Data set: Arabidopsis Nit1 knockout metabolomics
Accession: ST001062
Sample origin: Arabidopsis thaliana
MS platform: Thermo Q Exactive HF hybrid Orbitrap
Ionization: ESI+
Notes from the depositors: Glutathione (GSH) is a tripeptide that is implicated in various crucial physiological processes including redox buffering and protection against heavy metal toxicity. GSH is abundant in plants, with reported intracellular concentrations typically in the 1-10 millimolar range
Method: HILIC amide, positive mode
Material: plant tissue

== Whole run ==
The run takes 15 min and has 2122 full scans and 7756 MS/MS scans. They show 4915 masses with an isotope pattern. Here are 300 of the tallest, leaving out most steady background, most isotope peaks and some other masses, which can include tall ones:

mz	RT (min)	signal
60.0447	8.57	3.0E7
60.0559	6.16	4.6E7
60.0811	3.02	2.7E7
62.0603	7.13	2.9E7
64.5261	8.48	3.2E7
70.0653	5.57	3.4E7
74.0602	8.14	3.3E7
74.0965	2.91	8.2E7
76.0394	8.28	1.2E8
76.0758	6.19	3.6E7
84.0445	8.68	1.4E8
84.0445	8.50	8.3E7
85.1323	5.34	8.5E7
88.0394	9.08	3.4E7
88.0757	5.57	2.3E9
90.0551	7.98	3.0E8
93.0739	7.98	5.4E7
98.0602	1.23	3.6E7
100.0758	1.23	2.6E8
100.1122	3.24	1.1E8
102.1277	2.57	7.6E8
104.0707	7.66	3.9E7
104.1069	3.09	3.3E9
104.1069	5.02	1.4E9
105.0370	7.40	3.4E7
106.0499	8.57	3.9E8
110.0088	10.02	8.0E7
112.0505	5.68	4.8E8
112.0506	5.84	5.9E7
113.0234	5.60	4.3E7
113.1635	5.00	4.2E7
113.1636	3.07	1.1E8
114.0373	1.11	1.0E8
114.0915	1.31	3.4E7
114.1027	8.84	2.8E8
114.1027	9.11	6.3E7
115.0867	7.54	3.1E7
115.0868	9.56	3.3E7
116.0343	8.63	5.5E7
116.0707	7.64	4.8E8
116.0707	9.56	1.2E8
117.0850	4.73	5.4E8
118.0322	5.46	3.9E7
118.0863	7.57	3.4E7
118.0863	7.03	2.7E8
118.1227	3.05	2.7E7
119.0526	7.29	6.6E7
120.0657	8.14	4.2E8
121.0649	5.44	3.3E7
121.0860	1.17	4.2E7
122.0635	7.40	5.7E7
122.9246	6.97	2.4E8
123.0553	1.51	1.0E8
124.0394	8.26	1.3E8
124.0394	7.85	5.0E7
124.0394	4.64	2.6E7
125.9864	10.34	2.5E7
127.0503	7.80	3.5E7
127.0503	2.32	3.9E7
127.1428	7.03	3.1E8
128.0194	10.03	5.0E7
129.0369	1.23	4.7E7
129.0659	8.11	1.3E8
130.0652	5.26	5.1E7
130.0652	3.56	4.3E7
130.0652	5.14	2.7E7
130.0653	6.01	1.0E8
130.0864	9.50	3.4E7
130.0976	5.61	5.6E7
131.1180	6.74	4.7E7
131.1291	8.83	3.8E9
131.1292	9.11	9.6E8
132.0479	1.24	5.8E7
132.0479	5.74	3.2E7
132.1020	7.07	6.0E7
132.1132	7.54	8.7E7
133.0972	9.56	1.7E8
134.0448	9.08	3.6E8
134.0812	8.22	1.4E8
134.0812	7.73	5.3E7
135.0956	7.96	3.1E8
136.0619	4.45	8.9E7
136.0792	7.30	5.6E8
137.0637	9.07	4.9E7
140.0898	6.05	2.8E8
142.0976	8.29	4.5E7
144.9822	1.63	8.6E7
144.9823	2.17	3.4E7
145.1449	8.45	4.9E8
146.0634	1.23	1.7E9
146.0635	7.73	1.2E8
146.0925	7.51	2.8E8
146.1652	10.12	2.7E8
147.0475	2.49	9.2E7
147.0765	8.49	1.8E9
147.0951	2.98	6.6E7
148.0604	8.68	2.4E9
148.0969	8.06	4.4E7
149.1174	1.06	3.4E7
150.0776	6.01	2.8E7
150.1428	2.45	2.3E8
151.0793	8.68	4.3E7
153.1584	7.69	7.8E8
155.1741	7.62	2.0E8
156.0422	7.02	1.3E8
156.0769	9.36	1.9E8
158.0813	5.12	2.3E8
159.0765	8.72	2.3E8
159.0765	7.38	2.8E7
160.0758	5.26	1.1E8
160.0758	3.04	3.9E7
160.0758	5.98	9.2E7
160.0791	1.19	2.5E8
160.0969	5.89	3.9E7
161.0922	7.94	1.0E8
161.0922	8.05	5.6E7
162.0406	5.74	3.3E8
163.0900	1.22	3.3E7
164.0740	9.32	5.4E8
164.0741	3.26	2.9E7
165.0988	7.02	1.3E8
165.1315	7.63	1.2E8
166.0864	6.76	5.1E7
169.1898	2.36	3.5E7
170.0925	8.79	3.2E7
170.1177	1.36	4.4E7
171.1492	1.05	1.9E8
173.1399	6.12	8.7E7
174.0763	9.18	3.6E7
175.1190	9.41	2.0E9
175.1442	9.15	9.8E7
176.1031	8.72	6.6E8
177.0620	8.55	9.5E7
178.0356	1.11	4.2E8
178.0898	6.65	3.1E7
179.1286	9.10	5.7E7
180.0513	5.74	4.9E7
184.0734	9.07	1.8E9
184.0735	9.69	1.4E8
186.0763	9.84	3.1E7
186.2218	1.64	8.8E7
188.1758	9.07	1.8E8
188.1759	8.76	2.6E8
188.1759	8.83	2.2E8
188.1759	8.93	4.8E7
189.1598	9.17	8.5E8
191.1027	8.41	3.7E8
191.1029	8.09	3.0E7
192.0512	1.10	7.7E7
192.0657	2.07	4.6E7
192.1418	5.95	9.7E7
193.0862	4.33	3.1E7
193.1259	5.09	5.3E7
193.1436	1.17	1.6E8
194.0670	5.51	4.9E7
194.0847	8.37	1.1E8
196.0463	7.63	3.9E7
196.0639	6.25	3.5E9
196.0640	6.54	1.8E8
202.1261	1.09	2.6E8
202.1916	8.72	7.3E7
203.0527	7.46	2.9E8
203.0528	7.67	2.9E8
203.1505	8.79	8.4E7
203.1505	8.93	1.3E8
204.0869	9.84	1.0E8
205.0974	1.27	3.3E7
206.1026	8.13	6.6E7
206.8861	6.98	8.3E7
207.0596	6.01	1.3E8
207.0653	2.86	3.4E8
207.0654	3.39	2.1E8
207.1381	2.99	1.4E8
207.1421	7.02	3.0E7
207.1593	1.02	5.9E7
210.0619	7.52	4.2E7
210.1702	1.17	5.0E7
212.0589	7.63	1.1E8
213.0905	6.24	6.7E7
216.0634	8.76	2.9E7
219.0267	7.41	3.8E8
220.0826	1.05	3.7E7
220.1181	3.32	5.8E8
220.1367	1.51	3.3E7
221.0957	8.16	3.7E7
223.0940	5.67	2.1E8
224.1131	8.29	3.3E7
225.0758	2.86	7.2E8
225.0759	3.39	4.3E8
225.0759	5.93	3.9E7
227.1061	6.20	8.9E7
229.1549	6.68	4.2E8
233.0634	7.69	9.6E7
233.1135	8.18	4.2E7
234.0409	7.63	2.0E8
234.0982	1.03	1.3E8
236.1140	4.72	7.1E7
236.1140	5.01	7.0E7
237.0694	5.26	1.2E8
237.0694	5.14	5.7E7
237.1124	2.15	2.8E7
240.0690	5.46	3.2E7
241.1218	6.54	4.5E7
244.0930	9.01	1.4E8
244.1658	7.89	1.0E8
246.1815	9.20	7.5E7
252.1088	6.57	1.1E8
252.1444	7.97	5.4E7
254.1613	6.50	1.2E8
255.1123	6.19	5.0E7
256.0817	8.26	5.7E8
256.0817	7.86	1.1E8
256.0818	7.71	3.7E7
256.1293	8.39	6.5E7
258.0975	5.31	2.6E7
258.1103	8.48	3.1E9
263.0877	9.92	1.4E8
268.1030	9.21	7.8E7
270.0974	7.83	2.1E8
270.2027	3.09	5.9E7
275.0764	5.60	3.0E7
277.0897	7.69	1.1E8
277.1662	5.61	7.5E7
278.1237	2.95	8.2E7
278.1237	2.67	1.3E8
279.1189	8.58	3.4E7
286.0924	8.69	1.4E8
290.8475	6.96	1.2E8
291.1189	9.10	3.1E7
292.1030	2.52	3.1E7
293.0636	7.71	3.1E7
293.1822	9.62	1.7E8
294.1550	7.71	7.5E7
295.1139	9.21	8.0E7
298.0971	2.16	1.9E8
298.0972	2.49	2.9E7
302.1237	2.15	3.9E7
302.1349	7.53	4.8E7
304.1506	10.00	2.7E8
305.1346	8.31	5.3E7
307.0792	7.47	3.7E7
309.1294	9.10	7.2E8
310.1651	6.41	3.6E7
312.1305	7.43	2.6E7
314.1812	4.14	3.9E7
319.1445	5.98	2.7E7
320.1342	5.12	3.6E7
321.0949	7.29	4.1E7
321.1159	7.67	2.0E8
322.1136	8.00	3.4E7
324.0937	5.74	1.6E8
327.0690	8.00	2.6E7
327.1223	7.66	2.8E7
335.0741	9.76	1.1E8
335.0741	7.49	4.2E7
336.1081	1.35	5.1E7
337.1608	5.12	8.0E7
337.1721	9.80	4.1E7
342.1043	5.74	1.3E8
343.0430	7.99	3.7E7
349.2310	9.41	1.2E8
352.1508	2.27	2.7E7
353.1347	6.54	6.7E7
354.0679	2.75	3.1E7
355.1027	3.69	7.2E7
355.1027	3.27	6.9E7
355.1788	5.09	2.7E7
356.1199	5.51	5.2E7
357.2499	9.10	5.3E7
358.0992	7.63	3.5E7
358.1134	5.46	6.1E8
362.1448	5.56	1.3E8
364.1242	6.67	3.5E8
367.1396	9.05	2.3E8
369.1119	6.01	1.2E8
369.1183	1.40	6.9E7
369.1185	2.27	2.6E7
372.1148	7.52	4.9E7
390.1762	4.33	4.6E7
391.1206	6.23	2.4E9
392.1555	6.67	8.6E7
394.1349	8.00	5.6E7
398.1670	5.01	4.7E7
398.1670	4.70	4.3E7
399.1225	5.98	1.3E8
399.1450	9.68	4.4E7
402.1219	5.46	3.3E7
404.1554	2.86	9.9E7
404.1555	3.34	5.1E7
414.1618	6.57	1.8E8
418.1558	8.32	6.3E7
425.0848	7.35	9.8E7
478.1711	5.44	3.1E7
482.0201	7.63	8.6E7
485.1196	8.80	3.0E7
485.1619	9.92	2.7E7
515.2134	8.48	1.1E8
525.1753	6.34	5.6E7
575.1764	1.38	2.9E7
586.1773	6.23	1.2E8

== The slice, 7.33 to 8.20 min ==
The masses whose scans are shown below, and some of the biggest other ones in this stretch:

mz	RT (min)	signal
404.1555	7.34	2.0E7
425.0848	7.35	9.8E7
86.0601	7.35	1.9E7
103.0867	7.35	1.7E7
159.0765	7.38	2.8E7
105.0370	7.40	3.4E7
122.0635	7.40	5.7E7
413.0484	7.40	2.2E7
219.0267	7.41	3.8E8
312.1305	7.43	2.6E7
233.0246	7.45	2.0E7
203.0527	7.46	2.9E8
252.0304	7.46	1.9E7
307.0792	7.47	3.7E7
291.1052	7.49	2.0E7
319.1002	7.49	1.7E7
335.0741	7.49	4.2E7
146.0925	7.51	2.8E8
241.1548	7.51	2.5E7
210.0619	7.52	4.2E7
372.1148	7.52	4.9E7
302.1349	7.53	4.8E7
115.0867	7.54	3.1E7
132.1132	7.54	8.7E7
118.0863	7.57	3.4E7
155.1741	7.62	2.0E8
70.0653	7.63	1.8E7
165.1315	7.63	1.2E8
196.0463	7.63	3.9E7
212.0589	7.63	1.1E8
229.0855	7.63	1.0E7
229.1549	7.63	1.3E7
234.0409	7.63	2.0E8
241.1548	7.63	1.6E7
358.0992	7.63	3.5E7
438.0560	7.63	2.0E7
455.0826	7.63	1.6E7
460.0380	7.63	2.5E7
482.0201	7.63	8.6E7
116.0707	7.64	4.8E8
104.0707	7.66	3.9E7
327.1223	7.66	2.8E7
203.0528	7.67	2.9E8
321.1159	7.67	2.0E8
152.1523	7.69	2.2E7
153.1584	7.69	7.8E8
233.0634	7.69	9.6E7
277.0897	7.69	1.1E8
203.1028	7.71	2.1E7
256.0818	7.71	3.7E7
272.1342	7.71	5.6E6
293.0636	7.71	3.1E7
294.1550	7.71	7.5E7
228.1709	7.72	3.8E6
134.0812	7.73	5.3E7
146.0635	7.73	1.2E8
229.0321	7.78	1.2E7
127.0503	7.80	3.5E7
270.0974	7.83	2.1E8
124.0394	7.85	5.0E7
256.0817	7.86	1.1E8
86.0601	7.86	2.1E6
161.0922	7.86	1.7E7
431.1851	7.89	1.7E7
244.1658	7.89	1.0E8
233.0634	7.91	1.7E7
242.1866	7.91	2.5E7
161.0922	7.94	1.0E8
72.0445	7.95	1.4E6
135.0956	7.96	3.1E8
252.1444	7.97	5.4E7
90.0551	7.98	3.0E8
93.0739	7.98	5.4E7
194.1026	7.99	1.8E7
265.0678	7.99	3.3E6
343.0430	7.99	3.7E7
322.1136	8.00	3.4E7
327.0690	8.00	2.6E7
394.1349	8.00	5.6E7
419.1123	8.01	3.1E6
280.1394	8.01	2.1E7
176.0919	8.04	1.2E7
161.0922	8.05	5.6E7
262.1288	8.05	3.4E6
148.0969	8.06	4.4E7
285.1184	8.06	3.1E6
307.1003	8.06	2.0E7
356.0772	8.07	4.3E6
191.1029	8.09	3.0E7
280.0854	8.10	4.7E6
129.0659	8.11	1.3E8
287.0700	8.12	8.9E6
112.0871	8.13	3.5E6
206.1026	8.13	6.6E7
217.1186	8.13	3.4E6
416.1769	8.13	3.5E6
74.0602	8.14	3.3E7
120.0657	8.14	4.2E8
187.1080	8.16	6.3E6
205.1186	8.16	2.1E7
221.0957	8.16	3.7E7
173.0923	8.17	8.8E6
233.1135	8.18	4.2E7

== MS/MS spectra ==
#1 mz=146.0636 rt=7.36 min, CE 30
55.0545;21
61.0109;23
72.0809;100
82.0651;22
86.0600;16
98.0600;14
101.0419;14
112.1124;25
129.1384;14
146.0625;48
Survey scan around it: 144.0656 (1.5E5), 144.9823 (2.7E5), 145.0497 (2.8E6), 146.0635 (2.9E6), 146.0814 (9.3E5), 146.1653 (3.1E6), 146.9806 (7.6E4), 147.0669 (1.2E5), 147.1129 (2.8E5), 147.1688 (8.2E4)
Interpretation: [M+H]+ of C6H11NOS; a weak lead is 5-methylsulfinylpentyl nitrile, C[S+]([O-])CCCCC#N or something close to it. Confidence 0.51. Class: Sulfoxides. The spectrum may be mixed.
Assigned peaks:
- 146.0625 C6H12NOS+ (precursor)
- 101.0419 C5H9S+ loss of CH3NO
- 98.0600 C5H8NO+ loss of CH4S
- 86.0600 C4H8NO+ loss of C2H4S
- 82.0651 C5H8N+ loss of CH4OS
- 72.0809 C4H10N+ loss of C2H2OS
- 61.0109 C2H5S+ loss of C4H7NO
- 55.0545 C4H7+ loss of C2H5NOS
Structure candidates for C6H11NOS [M+H]+, most likely first:
- 5-methylsulfinylpentyl nitrile, C[S+]([O-])CCCCC#N 38%
- something else 62%

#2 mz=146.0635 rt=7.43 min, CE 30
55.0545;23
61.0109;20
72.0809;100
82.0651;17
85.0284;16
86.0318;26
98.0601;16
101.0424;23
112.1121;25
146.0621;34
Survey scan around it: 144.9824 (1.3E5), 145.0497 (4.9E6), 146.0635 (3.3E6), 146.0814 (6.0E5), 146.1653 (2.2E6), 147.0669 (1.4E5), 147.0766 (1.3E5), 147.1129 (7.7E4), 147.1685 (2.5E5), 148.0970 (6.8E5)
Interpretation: [M+H]+ of C6H11NOS; a weak lead is 5-methylsulfinylpentyl nitrile, C[S+]([O-])CCCCC#N or something close to it. Confidence 0.51.
Assigned peaks:
- 146.0621 C6H12NOS+ (precursor)
- 101.0424 C5H9S+ loss of CH3NO
- 98.0601 C5H8NO+ loss of CH4S
- 82.0651 C5H8N+ loss of CH4OS
- 72.0809 C4H10N+ loss of C2H2OS
- 61.0109 C2H5S+ loss of C4H7NO
- 55.0545 C4H7+ loss of C2H5NOS
Structure candidates for C6H11NOS [M+H]+, most likely first:
- 5-methylsulfinylpentyl nitrile, C[S+]([O-])CCCCC#N 38%
- something else 62%

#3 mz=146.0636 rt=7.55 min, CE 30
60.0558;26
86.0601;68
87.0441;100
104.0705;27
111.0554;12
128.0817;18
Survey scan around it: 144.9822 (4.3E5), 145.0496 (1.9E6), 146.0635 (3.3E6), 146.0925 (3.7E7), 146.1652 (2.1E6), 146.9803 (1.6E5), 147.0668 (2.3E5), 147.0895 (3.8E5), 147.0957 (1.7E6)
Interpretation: Ion formula probably C6H12NOS+. This scan alone may not settle the call. The spectrum may be mixed.

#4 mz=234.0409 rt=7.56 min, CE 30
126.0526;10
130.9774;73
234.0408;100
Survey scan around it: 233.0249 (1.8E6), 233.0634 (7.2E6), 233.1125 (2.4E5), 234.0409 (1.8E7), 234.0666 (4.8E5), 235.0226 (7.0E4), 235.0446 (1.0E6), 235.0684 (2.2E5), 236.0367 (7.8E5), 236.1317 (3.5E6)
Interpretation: Ion formula probably C6H13NNaO5S+. Confidence 0.65.
Assigned peaks:
- 234.0408 C6H13NNaO5S+ (precursor)
- 130.9774 C2H4NaO3S+
- 126.0526 C4H9NNaO2+
Structure candidates for C6H13NO5S [M+Na]+, most likely first:
- C[N+](C)(CCS(=O)(=O)O)CC(=O)[O-] (in silico) 15%
- something else 85%

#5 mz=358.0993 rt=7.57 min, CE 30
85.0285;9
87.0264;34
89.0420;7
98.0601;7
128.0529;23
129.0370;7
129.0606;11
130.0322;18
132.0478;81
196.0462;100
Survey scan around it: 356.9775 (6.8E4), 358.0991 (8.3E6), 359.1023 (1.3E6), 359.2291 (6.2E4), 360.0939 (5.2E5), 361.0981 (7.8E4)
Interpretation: [M+H]+ of C12H23NO7S2; a weak lead is CS(=O)CCCCC(=NO)SC1OC(CO)C(O)C(O)C1O or something close to it. Confidence 0.54.
Assigned peaks:
- 196.0462 C6H14NO2S2+
- 132.0478 C5H10NOS+
- 130.0322 C5H8NOS+
- 129.0370 C6H9OS+
- 128.0529 C6H10NS+
- 98.0601 C5H8NO+
- 89.0420 C4H9S+
- 87.0264 C4H7S+
- 85.0285 C4H5O2+
Structure candidates for C12H23NO7S2 [M+H]+, most likely first:
- CS(=O)CCCCC(=NO)SC1OC(CO)C(O)C(O)C1O 40%
- something else 60%

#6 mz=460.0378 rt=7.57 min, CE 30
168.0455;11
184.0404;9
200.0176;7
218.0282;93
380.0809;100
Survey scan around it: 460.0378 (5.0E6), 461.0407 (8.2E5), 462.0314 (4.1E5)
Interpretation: Likely Glucoraphanin, C[S+]([O-])CCCCC(=NOS(=O)(=O)O)SC1OC(CO)C(O)C(O)C1O (C12H23NO10S3, [M+Na]+). Confidence 0.82.
Assigned peaks:
- 380.0809 C12H23NNaO7S2+ loss of SO3
Structure candidates for C12H23NO10S3 [M+Na]+, most likely first:
- Glucoraphanin, C[S+]([O-])CCCCC(=NOS(=O)(=O)O)SC1OC(CO)C(O)C(O)C1O 82%
- something else 18%

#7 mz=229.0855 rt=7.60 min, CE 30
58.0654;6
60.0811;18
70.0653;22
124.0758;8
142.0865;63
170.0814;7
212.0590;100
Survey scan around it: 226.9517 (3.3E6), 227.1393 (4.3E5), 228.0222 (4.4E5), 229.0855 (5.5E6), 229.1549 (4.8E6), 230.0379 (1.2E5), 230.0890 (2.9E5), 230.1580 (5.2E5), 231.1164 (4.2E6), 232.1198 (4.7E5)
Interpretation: Comes out with scan 4, and together they fit one molecule, C6H13NO5S, as [M+Na]+ there and [M+NH4]+ here. Going by this scan only: Neutral losses: NH3 to 212.0590. By mass alone: 124.0758 C7H10NO+, 70.0653 C4H8N+, 60.0811 C3H10N+, 58.0654 C3H8N+.

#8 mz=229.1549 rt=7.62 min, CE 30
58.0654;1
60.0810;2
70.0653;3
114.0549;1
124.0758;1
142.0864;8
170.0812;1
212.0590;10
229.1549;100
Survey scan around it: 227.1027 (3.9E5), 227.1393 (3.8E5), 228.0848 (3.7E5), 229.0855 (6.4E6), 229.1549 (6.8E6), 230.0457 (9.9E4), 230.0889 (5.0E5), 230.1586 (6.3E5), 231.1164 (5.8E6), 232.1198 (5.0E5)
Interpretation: Ion formula probably C11H21N2O3+. Confidence 0.88.
Assigned peaks:
- 229.1549 C11H21N2O3+ (precursor)
- 170.0812 C8H12NO3+ loss of C3H9N
- 142.0864 C7H12NO2+ loss of C4H9NO
- 124.0758 C7H10NO+
- 114.0549 C5H8NO2+
- 70.0653 C4H8N+
- 60.0810 C3H10N+
- 58.0654 C3H8N+
Structure candidates for C11H20N2O3 [M]+, most likely first:
- Tmap, CC(C(=O)N1CCCC1C(=O)[O-])[N+](C)(C)C 10%
- something else 90%

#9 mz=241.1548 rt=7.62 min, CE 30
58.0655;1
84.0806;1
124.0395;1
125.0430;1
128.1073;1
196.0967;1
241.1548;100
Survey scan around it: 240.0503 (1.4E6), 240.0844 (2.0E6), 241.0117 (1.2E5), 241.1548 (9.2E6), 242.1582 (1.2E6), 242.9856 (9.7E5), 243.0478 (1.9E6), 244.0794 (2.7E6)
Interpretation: Ion formula probably C12H21N2O3+. Confidence 0.57.
Assigned peaks:
- 241.1548 C12H21N2O3+ (precursor)
- 196.0967 C10H14NO3+ loss of C2H7N
- 128.1073 C7H14NO+
- 124.0395 C6H6NO2+
- 84.0806 C5H10N+
- 58.0655 C3H8N+

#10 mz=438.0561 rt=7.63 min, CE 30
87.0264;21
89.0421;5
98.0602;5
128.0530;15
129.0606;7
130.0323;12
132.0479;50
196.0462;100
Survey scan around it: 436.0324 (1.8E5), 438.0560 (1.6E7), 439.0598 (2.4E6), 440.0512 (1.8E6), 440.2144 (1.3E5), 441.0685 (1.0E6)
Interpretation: Appears at about the same time as scan 6, and the two masses fit one molecule, C12H23NO10S3, as [M+Na]+ there and [M+H]+ here. Neutral formula C12H23NO10S3 ([M+H]+); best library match Glucoraphanin, SMILES C1(O)C(O)C(CO)OC(SC(CCCCS(C)=O)=NOS(=O)(=O)O)C1O.
Assigned peaks:
- 132.0479 C5H10NOS+
- 130.0323 C5H8NOS+
- 128.0530 C6H10NS+
- 98.0602 C5H8NO+
- 89.0421 C4H9S+
- 87.0264 C4H7S+

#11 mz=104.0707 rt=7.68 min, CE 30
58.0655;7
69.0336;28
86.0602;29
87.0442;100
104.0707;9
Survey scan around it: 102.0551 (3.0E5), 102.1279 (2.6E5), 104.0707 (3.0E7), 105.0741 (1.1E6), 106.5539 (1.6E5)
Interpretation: Likely gamma-Aminobutyric acid, NCCCC(=O)O (C4H9NO2, [M+H]+). Confidence 0.75.
Assigned peaks:
- 104.0707 C4H10NO2+ (precursor)
- 87.0442 C4H7O2+ loss of NH3
- 86.0602 C4H8NO+ loss of H2O
- 69.0336 C4H5O+ loss of H2O + NH3
- 58.0655 C3H8N+ loss of CH2O2
Structure candidates for C4H9NO2 [M+H]+, most likely first:
- gamma-Aminobutyric acid, NCCCC(=O)O 75%
- something else 25%

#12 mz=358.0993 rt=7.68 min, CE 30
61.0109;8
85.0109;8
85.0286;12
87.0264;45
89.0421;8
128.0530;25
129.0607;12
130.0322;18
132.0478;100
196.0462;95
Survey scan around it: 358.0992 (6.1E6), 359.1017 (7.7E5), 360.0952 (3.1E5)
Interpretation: [M+H]+ of C12H23NO7S2; a weak lead is CS(=O)CCCCC(=NO)SC1OC(CO)C(O)C(O)C1O or something close to it. Confidence 0.54.
Assigned peaks:
- 196.0462 C6H14NO2S2+
- 132.0478 C5H10NOS+
- 130.0322 C5H8NOS+
- 128.0530 C6H10NS+
- 89.0421 C4H9S+
- 87.0264 C4H7S+
- 85.0286 C4H5O2+
- 85.0109 C4H5S+
- 61.0109 C2H5S+
Structure candidates for C12H23NO7S2 [M+H]+, most likely first:
- CS(=O)CCCCC(=NO)SC1OC(CO)C(O)C(O)C1O 40%
- something else 60%

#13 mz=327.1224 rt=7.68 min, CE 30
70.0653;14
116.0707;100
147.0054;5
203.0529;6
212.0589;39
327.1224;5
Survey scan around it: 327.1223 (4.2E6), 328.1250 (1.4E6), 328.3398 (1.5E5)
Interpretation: By mass alone: 116.0707 C5H10NO2+, 70.0653 C4H8N+.

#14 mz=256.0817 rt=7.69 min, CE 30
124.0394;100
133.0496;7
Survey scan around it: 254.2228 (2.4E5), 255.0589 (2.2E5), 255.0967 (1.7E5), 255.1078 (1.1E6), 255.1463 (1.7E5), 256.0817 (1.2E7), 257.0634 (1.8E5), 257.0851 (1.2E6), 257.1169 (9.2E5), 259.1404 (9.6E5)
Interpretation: Likely ribosylnicotinic acid, O=C([O-])c1ccc[n+](C2OC(CO)C(O)C2O)c1 (C11H14NO6, [M]+). Confidence 0.83. Class: Organooxygen compounds.
Assigned peaks:
- 133.0496 C5H9O4+ (*C1OC(CO)C(O)C1O)
- 124.0394 C6H6NO2+ (*[n+]1cccc(C(=O)[O-])c1)
Structure candidates for C11H13NO6 [M]+, most likely first:
- ribosylnicotinic acid, O=C([O-])c1ccc[n+](C2OC(CO)C(O)C2O)c1 83%
- something else 17%

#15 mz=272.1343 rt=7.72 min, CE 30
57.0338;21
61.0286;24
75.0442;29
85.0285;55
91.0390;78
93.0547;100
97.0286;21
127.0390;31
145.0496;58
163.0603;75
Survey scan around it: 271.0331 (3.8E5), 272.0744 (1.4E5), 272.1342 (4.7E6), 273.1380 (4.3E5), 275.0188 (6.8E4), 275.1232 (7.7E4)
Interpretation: [M+NH4]+ of C9H18O8; a weak lead is 2-(alpha-galactosyl)glycerol, OCC(CO)OC1OC(CO)C(O)C(O)C1O or something close to it. Confidence 0.61.
Assigned peaks:
- 163.0603 C6H11O5+
- 145.0496 C6H9O4+
- 127.0390 C6H7O3+
- 97.0286 C5H5O2+
- 93.0547 C3H9O3+
- 91.0390 C3H7O3+
- 85.0285 C4H5O2+
- 75.0442 C3H7O2+
- 61.0286 C2H5O2+
- 57.0338 C3H5O+

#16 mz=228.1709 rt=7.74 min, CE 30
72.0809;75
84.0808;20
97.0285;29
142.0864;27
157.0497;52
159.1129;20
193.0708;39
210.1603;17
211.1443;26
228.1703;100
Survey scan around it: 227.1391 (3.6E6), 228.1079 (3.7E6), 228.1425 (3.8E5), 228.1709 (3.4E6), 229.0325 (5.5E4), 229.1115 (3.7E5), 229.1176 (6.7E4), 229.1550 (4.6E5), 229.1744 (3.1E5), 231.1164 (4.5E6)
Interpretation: Ion formula probably C11H22N3O2+. Confidence 0.78. The spectrum may be mixed.
Assigned peaks:
- 228.1703 C11H22N3O2+ (precursor)
- 211.1443 C11H19N2O2+ loss of NH3
- 210.1603 C11H20N3O+ loss of H2O
- 159.1129 C7H15N2O2+ loss of C4H7N
- 142.0864 C7H12NO2+ loss of C4H10N2
- 97.0285 C5H5O2+
- 84.0808 C5H10N+
- 72.0809 C4H10N+

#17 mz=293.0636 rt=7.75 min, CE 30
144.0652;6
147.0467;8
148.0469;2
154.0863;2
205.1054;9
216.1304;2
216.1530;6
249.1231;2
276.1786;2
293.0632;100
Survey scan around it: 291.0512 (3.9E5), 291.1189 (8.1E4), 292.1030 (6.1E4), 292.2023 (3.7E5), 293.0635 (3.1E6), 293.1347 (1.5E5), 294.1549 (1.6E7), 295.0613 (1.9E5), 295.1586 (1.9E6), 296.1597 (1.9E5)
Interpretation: Comes out with scan 15, and the two masses fit one molecule, C9H18O8, as [M+NH4]+ there and [M+K]+ here. The ion is then C9H18KO8+.

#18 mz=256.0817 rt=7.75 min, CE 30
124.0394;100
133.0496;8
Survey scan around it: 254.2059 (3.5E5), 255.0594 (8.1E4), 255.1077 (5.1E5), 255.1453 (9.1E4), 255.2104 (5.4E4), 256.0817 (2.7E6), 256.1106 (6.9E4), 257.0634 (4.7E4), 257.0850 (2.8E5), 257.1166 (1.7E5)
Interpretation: Likely ribosylnicotinic acid, O=C([O-])c1ccc[n+](C2OC(CO)C(O)C2O)c1 (C11H14NO6, [M]+). Confidence 0.83.
Assigned peaks:
- 133.0496 C5H9O4+ (*C1OC(CO)C(O)C1O)
- 124.0394 C6H6NO2+ (*[n+]1cccc(C(=O)[O-])c1)
Structure candidates for C11H13NO6 [M]+, most likely first:
- ribosylnicotinic acid, O=C([O-])c1ccc[n+](C2OC(CO)C(O)C2O)c1 83%
- something else 17%

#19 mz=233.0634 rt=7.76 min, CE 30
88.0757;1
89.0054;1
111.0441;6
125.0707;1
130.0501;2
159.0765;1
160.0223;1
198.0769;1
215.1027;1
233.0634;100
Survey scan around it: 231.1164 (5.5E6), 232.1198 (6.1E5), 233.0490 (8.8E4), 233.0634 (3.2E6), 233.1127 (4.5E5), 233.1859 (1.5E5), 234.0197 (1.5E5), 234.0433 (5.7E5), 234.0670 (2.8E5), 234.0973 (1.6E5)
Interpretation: The ion is C7H14NaO7+. This ion alone may not settle the call.

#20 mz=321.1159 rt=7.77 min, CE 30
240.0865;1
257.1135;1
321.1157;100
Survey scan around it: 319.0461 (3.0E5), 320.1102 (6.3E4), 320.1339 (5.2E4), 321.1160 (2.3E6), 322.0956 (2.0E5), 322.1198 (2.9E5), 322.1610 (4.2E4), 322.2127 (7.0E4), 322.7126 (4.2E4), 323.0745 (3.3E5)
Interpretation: Ion formula probably C11H22NaO9+. This ion alone may not settle the call.

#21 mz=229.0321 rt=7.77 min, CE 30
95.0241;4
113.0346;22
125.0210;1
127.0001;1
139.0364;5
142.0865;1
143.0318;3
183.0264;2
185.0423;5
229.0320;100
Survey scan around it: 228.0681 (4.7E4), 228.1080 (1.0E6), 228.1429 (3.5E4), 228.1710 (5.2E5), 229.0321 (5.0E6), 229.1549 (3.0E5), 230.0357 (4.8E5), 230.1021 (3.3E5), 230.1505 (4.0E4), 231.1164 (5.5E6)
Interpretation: C7H10NaO7+; most likely C7H10O7 as [M+Na]+. No structure assigned.

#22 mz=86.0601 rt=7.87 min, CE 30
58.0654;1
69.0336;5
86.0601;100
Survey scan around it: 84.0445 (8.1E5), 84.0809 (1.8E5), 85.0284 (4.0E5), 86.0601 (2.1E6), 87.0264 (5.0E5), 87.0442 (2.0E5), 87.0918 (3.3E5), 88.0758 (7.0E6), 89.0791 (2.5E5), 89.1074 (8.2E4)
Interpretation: C4H8NO+; most likely C4H7NO as [M+H]+. No structure assigned. Confidence 0.87.
Assigned peaks:
- 86.0601 C4H8NO+ (precursor)
- 69.0336 C4H5O+ loss of NH3
- 58.0654 C3H8N+ loss of CO

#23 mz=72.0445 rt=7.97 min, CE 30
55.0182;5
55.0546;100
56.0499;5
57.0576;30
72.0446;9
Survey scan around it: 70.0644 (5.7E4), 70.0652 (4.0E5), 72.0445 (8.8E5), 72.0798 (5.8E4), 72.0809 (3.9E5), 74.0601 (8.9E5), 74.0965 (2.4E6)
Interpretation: Ion formula probably C3H6NO+.

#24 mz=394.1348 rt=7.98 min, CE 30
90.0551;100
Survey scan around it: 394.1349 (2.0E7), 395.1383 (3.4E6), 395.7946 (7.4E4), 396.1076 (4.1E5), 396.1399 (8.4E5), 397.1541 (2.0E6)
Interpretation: The ion is C15H24NO11+. Confidence 0.94.
Assigned peaks:
- 90.0551 C3H8NO2+

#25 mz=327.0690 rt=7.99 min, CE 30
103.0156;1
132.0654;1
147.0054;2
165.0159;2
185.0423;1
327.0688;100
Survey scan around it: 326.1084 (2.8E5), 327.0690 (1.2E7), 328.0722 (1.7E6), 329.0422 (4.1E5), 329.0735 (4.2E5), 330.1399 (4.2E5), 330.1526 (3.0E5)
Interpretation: C12H16NaO9+; most likely C12H16O9 as [M+Na]+. No structure assigned. Confidence 1.00.
Assigned peaks:
- 327.0688 C12H16NaO9+ (precursor)
- 185.0423 C6H10NaO5+
- 165.0159 C6H6NaO4+
- 147.0054 C6H4NaO3+
- 103.0156 C5H4NaO+
Structure candidates for C12H16O9 [M+Na]+, most likely first:
- O=C(O)c1ccc(COC2OC(CO)C(O)C(O)C2O)o1 (in silico) 10%
- O=c1ccoc(CO)c1OC1OC(CO)C(O)C(O)C1O 4%
- O=c1ccoc(COC2OC(CO)C(O)C(O)C2O)c1O (in silico) 4%
- something else 82%

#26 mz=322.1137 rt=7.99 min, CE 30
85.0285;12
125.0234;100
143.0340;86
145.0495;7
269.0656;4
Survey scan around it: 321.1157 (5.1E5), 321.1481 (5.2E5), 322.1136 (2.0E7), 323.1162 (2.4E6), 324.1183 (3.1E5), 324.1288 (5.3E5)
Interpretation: Elutes with scan 25, and the two masses fit one molecule, C12H16O9, as [M+Na]+ there and [M+NH4]+ here. So this ion is probably C12H20NO9+.
Assigned peaks:
- 269.0656 C12H13O7+ loss of 2 H2O + NH3
- 145.0495 C6H9O4+
- 143.0340 C6H7O4+
- 125.0234 C6H5O3+
- 85.0285 C4H5O2+

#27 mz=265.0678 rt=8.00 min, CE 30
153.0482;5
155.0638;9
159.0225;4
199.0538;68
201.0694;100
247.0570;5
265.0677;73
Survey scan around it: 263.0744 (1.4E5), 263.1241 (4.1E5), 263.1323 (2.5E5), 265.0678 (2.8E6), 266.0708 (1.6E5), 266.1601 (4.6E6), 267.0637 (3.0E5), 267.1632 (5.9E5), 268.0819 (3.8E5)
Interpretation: C9H17N2O3S2+; most likely C9H16N2O3S2 as [M+H]+. No structure assigned. Confidence 0.99.
Assigned peaks:
- 265.0677 C9H17N2O3S2+ (precursor)
- 247.0570 C9H15N2O2S2+ loss of H2O
- 201.0694 C8H13N2O2S+ loss of CH4OS
- 199.0538 C8H11N2O2S+
- 159.0225 C5H7N2O2S+
- 155.0638 C7H11N2S+
- 153.0482 C7H9N2S+
Structure candidates for C9H16N2O3S2 [M+H]+, most likely first:
- C[S+]([O-])CCCCNC1=NC(C(=O)O)CS1 (in silico) 16%
- something else 84%

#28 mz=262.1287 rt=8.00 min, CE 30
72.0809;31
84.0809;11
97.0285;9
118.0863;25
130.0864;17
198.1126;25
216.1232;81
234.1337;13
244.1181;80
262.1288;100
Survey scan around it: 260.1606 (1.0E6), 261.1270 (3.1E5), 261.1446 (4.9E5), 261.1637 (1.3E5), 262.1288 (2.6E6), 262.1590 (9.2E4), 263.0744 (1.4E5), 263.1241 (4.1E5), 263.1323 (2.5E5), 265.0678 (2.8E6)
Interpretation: The ion is C11H20NO6+. Confidence 1.00.
Assigned peaks:
- 262.1288 C11H20NO6+ (precursor)
- 244.1181 C11H18NO5+ loss of H2O
- 234.1337 C10H20NO5+ loss of CO
- 216.1232 C10H18NO4+ loss of CH2O2
- 198.1126 C10H16NO3+ loss of CH2O2 + H2O
- 130.0864 C6H12NO2+
- 118.0863 C5H12NO2+
- 97.0285 C5H5O2+
- 84.0809 C5H10N+
- 72.0809 C4H10N+

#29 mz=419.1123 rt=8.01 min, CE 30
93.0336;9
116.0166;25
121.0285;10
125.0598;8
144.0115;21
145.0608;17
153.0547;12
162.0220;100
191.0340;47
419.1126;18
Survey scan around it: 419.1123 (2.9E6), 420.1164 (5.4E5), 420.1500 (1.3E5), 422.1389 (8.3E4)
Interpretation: Ranked ion formulas (unconfirmed): C16H23N2O9S+ 0.84. The first would be C16H22N2O9S as [M+H]+. Assuming C16H23N2O9S+: assigned product ions: 191.0340 C10H7O4+, 162.0220 C5H8NO3S+, 153.0547 C8H9O3+, 145.0608 C5H9N2O3+, 144.0115 C5H6NO2S+, 125.0598 C7H9O2+, 121.0285 C7H5O2+, 116.0166 C4H6NOS+, 93.0336 C6H5O+.

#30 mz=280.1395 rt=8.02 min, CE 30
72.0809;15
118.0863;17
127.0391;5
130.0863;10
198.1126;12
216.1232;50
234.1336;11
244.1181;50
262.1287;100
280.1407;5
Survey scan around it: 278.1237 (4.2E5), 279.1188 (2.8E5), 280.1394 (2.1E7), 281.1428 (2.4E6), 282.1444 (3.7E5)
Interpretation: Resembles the [M+H]+ spectrum of a known compound (CC(C)CC(NC(C=O)C(O)C(O)C(O)CO)C(=O)O, m/z 294.1547); the precursor differs by -CH2. Formula C11H21NO7, [M+H]+. Suggests one CH2 fewer (demethylated form or lower homolog). The scaffold is a hypothesis.
Assigned peaks:
- 280.1407 C11H22NO7+ (precursor)
- 262.1287 C11H20NO6+ loss of H2O
- 244.1181 C11H18NO5+ loss of 2 H2O
- 234.1336 C10H20NO5+ loss of CH2O2
- 216.1232 C10H18NO4+ loss of CH2O2 + H2O
- 198.1126 C10H16NO3+
- 127.0391 C6H7O3+
- 118.0863 C5H12NO2+
- 72.0809 C4H10N+

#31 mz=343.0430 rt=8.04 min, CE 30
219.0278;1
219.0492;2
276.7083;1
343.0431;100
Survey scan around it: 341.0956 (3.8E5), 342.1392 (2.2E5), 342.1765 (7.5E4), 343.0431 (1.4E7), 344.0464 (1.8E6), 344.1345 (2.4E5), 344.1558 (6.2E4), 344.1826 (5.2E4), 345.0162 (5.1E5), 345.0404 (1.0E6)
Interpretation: Elutes with scan 25, and together they fit one molecule, C12H16O9, as [M+Na]+ there and [M+K]+ here. That would make the ion C12H16KO9+.
Assigned peaks:
- 343.0431 C12H16KO9+ (precursor)
- 219.0492 C8H11O7+

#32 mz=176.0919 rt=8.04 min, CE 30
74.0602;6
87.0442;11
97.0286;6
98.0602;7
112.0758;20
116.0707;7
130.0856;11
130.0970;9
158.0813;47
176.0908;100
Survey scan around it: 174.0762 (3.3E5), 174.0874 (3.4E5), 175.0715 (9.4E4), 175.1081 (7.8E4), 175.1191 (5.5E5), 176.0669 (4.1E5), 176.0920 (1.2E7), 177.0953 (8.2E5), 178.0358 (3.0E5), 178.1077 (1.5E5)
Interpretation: The ion is C7H14NO4+. Confidence 1.00.
Assigned peaks:
- 176.0908 C7H14NO4+ (precursor)
- 158.0813 C7H12NO3+ loss of H2O
- 130.0856 C6H12NO2+ loss of CH2O2
- 116.0707 C5H10NO2+ loss of C2H4O2
- 112.0758 C6H10NO+ loss of CH2O2 + H2O
- 98.0602 C5H8NO+ loss of C2H6O3
- 97.0286 C5H5O2+
- 87.0442 C4H7O2+ loss of C3H7NO2
- 74.0602 C3H8NO+

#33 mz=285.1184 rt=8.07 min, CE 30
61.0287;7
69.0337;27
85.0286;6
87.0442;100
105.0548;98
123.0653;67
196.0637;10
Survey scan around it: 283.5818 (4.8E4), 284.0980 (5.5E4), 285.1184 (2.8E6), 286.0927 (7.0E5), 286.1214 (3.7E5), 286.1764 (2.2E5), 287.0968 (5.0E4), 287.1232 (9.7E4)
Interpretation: C10H21O9+; most likely C10H20O9 as [M+H]+. No structure assigned. Confidence 0.98.
Assigned peaks:
- 123.0653 C4H11O4+
- 105.0548 C4H9O3+
- 87.0442 C4H7O2+
- 85.0286 C4H5O2+
- 69.0337 C4H5O+
- 61.0287 C2H5O2+
Structure candidates for C10H20O9 [M+H]+, most likely first:
- 1-o-beta-d-mannopyranosyl-d-erythritol, OCC(O)C(O)COC1OC(CO)C(O)C(O)C1O 18%
- OCC(O)C(CO)OC1OC(CO)C(O)C(O)C1O 7%
- OCC1OC(OCC(O)(CO)CO)C(O)C(O)C1O 5%
- something else 70%

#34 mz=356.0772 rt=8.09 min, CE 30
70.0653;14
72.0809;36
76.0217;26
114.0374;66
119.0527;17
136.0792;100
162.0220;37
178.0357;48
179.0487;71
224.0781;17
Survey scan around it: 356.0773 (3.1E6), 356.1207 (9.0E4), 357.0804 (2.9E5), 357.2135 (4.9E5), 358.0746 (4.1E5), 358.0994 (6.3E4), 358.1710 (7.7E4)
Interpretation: C11H22N3O4S3+; most likely C11H21N3O4S3 as [M+H]+. No structure assigned. Confidence 0.99.
Assigned peaks:
- 224.0781 C8H18NO2S2+
- 179.0487 C5H11N2O3S+
- 178.0357 C6H12NOS2+
- 162.0220 C5H8NO3S+
- 136.0792 C5H14NOS+
- 119.0527 C5H11OS+
- 114.0374 C5H8NS+
- 76.0217 C2H6NS+
- 72.0809 C4H10N+
- 70.0653 C4H8N+
Structure candidates for C11H21N3O4S3 [M+H]+, most likely first:
- Sulforaphane-cysteine-glycine, C[S+]([O-])CCCCN=C(S)SCC(N)C(=O)NCC(=O)O 44%
- something else 56%

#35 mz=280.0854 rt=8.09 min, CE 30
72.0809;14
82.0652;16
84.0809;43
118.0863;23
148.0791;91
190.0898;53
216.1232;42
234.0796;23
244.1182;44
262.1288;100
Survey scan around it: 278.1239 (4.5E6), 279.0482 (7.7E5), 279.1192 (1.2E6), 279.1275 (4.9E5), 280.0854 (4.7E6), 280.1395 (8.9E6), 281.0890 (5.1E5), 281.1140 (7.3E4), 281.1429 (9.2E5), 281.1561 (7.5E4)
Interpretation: C10H18NO6S+; most likely C10H17NO6S as [M+H]+. No structure assigned. Confidence 0.97. The spectrum may be mixed.
Assigned peaks:
- 234.0796 C9H16NO4S+ loss of CH2O2
- 216.1232 C10H18NO4+ loss of O2S
- 190.0898 C8H16NO2S+ loss of C2H2O4
- 148.0791 C6H14NOS+
- 118.0863 C5H12NO2+
- 84.0809 C5H10N+
- 82.0652 C5H8N+
- 72.0809 C4H10N+

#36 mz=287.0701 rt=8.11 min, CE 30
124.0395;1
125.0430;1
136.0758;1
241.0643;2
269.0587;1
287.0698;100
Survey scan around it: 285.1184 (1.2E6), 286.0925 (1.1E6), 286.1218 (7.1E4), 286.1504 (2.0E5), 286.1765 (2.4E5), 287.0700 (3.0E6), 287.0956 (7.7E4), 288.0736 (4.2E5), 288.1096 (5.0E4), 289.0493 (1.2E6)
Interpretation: The ion is C11H15N2O5S+. Confidence 0.99.
Assigned peaks:
- 287.0698 C11H15N2O5S+ (precursor)
- 269.0587 C11H13N2O4S+ loss of H2O
- 241.0643 C10H13N2O3S+ loss of CH2O2
- 136.0758 C8H10NO+
- 125.0430 C7H9S+
- 124.0395 C6H6NO2+

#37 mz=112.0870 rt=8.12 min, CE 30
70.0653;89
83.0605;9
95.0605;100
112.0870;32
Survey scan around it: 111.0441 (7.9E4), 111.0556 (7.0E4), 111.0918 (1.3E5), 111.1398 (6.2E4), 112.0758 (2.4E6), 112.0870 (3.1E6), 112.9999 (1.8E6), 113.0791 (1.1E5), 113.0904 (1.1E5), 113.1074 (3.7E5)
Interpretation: C5H10N3+; most likely C5H9N3 as [M+H]+. No structure assigned. Confidence 0.95.
Assigned peaks:
- 112.0870 C5H10N3+ (precursor)
- 95.0605 C5H7N2+ loss of NH3
- 83.0605 C4H7N2+ loss of CH3N
- 70.0653 C4H8N+ loss of CH2N2
Structure candidates for C5H9N3 [M+H]+, most likely first:
- 2,5-dihydropyrrole-1-carboximidamide, N=C(N)N1CC=CC1 21%
- Histamine, NCCc1c[nH]cn1 6%
- 6-methyl-4,5-dihydropyrimidin-2-amine, CC1=NC(N)=NCC1 4%
- something else 69%

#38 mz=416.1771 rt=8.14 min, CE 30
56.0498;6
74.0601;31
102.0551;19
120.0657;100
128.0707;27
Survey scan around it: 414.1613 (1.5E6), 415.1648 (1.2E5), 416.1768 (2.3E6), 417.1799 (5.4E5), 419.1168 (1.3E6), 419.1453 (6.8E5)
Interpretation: Ranked ion formulas (unconfirmed): C15H30NO12+ 0.80. By mass alone: 128.0707 C6H10NO2+, 120.0657 C4H10NO3+, 102.0551 C4H8NO2+, 74.0601 C3H8NO+, 56.0498 C3H6N+.

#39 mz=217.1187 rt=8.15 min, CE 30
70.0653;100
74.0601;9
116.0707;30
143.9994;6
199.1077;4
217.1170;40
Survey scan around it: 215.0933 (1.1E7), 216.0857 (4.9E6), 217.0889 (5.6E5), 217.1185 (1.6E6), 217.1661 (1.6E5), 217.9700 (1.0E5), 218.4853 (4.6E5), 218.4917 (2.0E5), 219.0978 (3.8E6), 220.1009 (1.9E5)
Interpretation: C9H17N2O4+; most likely C9H16N2O4 as [M+H]+. No structure assigned. Confidence 0.96.
Assigned peaks:
- 217.1170 C9H17N2O4+ (precursor)
- 199.1077 C9H15N2O3+ loss of H2O
- 116.0707 C5H10NO2+
- 74.0601 C3H8NO+
- 70.0653 C4H8N+
Structure candidates for C9H16N2O4 [M+H]+, most likely first:
- prolylthreonine, CC(O)C(NC(=O)C1CCCN1)C(=O)O 47%
- H-thr-pro-oh, CC(O)C(N)C(=O)N1CCCC1C(=O)O 4%
- something else 49%

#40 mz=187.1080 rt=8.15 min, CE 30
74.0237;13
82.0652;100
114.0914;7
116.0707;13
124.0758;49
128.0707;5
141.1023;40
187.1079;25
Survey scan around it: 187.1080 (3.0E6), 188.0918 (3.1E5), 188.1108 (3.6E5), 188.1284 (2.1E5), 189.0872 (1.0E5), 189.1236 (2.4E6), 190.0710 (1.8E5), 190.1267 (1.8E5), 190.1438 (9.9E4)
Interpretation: The ion is C8H15N2O3+. Confidence 1.00.
Assigned peaks:
- 187.1079 C8H15N2O3+ (precursor)
- 141.1023 C7H13N2O+ loss of CH2O2
- 128.0707 C6H10NO2+ loss of C2H5NO
- 124.0758 C7H10NO+ loss of CH5NO2
- 116.0707 C5H10NO2+ loss of C3H5NO
- 114.0914 C6H12NO+ loss of C2H3NO2
- 82.0652 C5H8N+
- 74.0237 C2H4NO2+

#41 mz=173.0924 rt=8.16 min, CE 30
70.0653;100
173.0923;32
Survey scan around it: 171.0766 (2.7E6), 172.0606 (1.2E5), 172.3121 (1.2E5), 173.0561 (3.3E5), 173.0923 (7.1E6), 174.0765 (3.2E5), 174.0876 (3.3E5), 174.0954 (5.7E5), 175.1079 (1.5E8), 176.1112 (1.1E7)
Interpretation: C7H13N2O3+; most likely C7H12N2O3 as [M+H]+. No structure assigned. Confidence 0.97.
Assigned peaks:
- 173.0923 C7H13N2O3+ (precursor)
- 70.0653 C4H8N+
Structure candidates for C7H12N2O3 [M+H]+, most likely first:
- H-pro-gly-oh, O=C(O)CNC(=O)C1CCCN1 30%
- something else 70%

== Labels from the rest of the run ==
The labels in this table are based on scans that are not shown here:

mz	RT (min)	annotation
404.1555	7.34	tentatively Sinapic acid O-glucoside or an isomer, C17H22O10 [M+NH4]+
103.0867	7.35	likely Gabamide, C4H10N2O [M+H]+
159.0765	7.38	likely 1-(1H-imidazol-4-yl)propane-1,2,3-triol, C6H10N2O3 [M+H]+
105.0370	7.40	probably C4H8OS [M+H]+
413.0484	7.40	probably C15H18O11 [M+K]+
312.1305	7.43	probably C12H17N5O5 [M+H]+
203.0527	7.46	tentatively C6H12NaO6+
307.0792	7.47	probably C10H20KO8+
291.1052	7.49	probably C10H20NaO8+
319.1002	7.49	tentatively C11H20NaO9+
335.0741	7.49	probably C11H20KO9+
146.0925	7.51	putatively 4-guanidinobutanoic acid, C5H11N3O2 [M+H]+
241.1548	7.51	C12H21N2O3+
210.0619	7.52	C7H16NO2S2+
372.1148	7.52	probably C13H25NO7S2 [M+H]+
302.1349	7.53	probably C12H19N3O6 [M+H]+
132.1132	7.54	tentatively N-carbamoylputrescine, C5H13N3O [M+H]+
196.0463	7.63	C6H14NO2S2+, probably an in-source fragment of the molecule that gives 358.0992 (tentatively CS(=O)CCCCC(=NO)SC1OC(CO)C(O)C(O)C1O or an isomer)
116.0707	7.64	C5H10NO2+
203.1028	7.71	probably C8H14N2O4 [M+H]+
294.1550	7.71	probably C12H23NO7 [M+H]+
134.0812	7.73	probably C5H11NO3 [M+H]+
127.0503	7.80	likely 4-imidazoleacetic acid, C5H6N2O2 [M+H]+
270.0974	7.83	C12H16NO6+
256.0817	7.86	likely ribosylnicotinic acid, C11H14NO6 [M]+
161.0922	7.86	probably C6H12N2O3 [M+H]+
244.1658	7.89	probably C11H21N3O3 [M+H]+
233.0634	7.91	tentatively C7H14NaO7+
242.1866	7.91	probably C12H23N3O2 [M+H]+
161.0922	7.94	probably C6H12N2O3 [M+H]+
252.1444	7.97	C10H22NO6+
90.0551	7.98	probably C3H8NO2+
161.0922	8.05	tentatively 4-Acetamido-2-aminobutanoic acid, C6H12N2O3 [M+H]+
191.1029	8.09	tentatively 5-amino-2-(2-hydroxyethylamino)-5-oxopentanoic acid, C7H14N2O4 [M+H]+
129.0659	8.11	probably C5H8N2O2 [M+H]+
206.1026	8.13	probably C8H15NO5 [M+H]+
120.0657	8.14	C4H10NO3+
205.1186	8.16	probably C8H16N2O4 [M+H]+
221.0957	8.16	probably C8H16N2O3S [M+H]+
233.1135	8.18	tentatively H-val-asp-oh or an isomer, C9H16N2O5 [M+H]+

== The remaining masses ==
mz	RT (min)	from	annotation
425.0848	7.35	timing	probably [M+K]+ of the molecule that gives 404.1555 (tentatively Sinapic acid O-glucoside or an isomer)
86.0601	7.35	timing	probably [M+H-NH3]+ of the molecule that gives 103.0867 (likely Gabamide)
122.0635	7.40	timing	probably [M+NH4]+ of the molecule that gives 105.0370 (C4H8OS)
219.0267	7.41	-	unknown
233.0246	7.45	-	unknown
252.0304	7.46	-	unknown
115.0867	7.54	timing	probably [M+H-NH3]+ of the molecule that gives 132.1132 (tentatively N-carbamoylputrescine)
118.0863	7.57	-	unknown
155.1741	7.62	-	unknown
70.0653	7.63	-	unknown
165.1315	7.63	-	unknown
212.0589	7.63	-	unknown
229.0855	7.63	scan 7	unknown
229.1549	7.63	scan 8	tentatively C11H21N2O3+
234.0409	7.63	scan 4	tentatively C6H13NNaO5S+
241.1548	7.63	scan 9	tentatively C12H21N2O3+
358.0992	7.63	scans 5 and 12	tentatively CS(=O)CCCCC(=NO)SC1OC(CO)C(O)C(O)C1O or an isomer, C12H23NO7S2 [M+H]+
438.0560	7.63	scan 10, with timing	probably [M+H]+ of the molecule that gives 460.0380 (likely Glucoraphanin)
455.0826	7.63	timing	probably [M+NH4]+ of the molecule that gives 460.0380 (likely Glucoraphanin)
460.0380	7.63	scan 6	likely Glucoraphanin, C12H23NO10S3 [M+Na]+
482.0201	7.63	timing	probably [M+2Na-H]+ of the molecule that gives 460.0380 (likely Glucoraphanin)
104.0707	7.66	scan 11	likely gamma-Aminobutyric acid, C4H9NO2 [M+H]+
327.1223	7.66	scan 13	unknown
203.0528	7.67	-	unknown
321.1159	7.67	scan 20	tentatively C11H22NaO9+
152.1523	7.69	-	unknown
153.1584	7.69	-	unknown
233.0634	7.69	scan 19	probably C7H14NaO7+
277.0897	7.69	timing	probably [M+Na]+ of the molecule that gives 272.1342 (tentatively 2-(alpha-galactosyl)glycerol or an isomer)
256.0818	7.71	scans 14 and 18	likely ribosylnicotinic acid, C11H14NO6 [M]+
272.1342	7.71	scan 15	tentatively 2-(alpha-galactosyl)glycerol or an isomer, C9H18O8 [M+NH4]+
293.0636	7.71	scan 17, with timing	probably [M+K]+ of the molecule that gives 272.1342 (tentatively 2-(alpha-galactosyl)glycerol or an isomer)
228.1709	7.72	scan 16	tentatively C11H22N3O2+ (the spectrum may be mixed)
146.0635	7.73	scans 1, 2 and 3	tentatively 5-methylsulfinylpentyl nitrile or an isomer, C6H11NOS [M+H]+ (the spectrum may be mixed)
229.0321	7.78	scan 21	probably C7H10O7 [M+Na]+
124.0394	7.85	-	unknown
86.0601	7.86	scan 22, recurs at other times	probably C4H7NO [M+H]+ (perhaps background, or a peak's tail)
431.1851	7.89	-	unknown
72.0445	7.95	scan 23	tentatively C3H6NO+
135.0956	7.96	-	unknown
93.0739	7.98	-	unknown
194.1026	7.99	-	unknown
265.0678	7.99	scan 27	probably C9H16N2O3S2 [M+H]+
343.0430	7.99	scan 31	probably C12H16O9 [M+K]+
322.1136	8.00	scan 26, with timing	probably [M+NH4]+ of the molecule that gives 343.0430 (C12H16O9)
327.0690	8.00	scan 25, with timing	probably [M+Na]+ of the molecule that gives 343.0430 (C12H16O9)
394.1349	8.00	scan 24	C15H24NO11+
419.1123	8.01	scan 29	unknown
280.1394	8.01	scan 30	probably C11H21NO7 [M+H]+
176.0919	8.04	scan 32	C7H14NO4+
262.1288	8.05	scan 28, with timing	probably [M+H-H2O]+ of the molecule that gives 280.1394 (C11H21NO7)
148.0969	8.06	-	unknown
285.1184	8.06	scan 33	probably C10H20O9 [M+H]+
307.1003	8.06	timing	probably [M+Na]+ of the molecule that gives 285.1184 (C10H20O9)
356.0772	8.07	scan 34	probably C11H21N3O4S3 [M+H]+
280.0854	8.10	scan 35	probably C10H17NO6S [M+H]+ (the spectrum may be mixed)
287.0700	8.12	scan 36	C11H15N2O5S+
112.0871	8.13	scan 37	probably C5H9N3 [M+H]+
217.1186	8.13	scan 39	probably C9H16N2O4 [M+H]+
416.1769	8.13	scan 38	unknown
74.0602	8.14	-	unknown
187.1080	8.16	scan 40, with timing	probably [M+H-H2O]+ of the molecule that gives 205.1186 (C8H16N2O4)
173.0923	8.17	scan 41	probably C7H12N2O3 [M+H]+

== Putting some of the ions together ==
- At 7.34 min, 2 masses probably come from one molecule, tentatively Sinapic acid O-glucoside or an isomer (C17H22O10): 404.1555 [M+NH4]+ and 425.0848 [M+K]+.
- At 7.35 min, 2 masses probably come from one molecule, likely Gabamide (C4H10N2O): 103.0867 [M+H]+ and 86.0601 [M+H-NH3]+.
- At 7.40 min, 2 masses probably come from one molecule, C4H8OS: 105.0370 [M+H]+ and 122.0635 [M+NH4]+.
- At 7.54 min, 2 masses probably come from one molecule, tentatively N-carbamoylputrescine (C5H13N3O): 132.1132 [M+H]+ and 115.0867 [M+H-NH3]+.
- At 7.63 min, 4 masses probably come from one molecule, likely Glucoraphanin (C12H23NO10S3): 460.0380 [M+Na]+, 438.0560 [M+H]+, 455.0826 [M+NH4]+ and 482.0201 [M+2Na-H]+.
- At 7.63 min, 2 masses probably come from one molecule, tentatively CS(=O)CCCCC(=NO)SC1OC(CO)C(O)C(O)C1O or an isomer (C12H23NO7S2): 358.0992 [M+H]+ and 196.0463 fragment.
- At 7.71 min, 3 masses probably come from one molecule, tentatively 2-(alpha-galactosyl)glycerol or an isomer (C9H18O8): 272.1342 [M+NH4]+, 277.0897 [M+Na]+ and 293.0636 [M+K]+.
- At 7.99 min, 3 masses probably come from one molecule, C12H16O9: 343.0430 [M+K]+, 327.0690 [M+Na]+ and 322.1136 [M+NH4]+.
- At 8.01 min, 2 masses probably come from one molecule, C11H21NO7: 280.1394 [M+H]+ and 262.1288 [M+H-H2O]+.
- At 8.06 min, 2 masses probably come from one molecule, C10H20O9: 285.1184 [M+H]+ and 307.1003 [M+Na]+.
- At 8.16 min, 2 masses probably come from one molecule, C8H16N2O4: 205.1186 [M+H]+ and 187.1080 [M+H-H2O]+.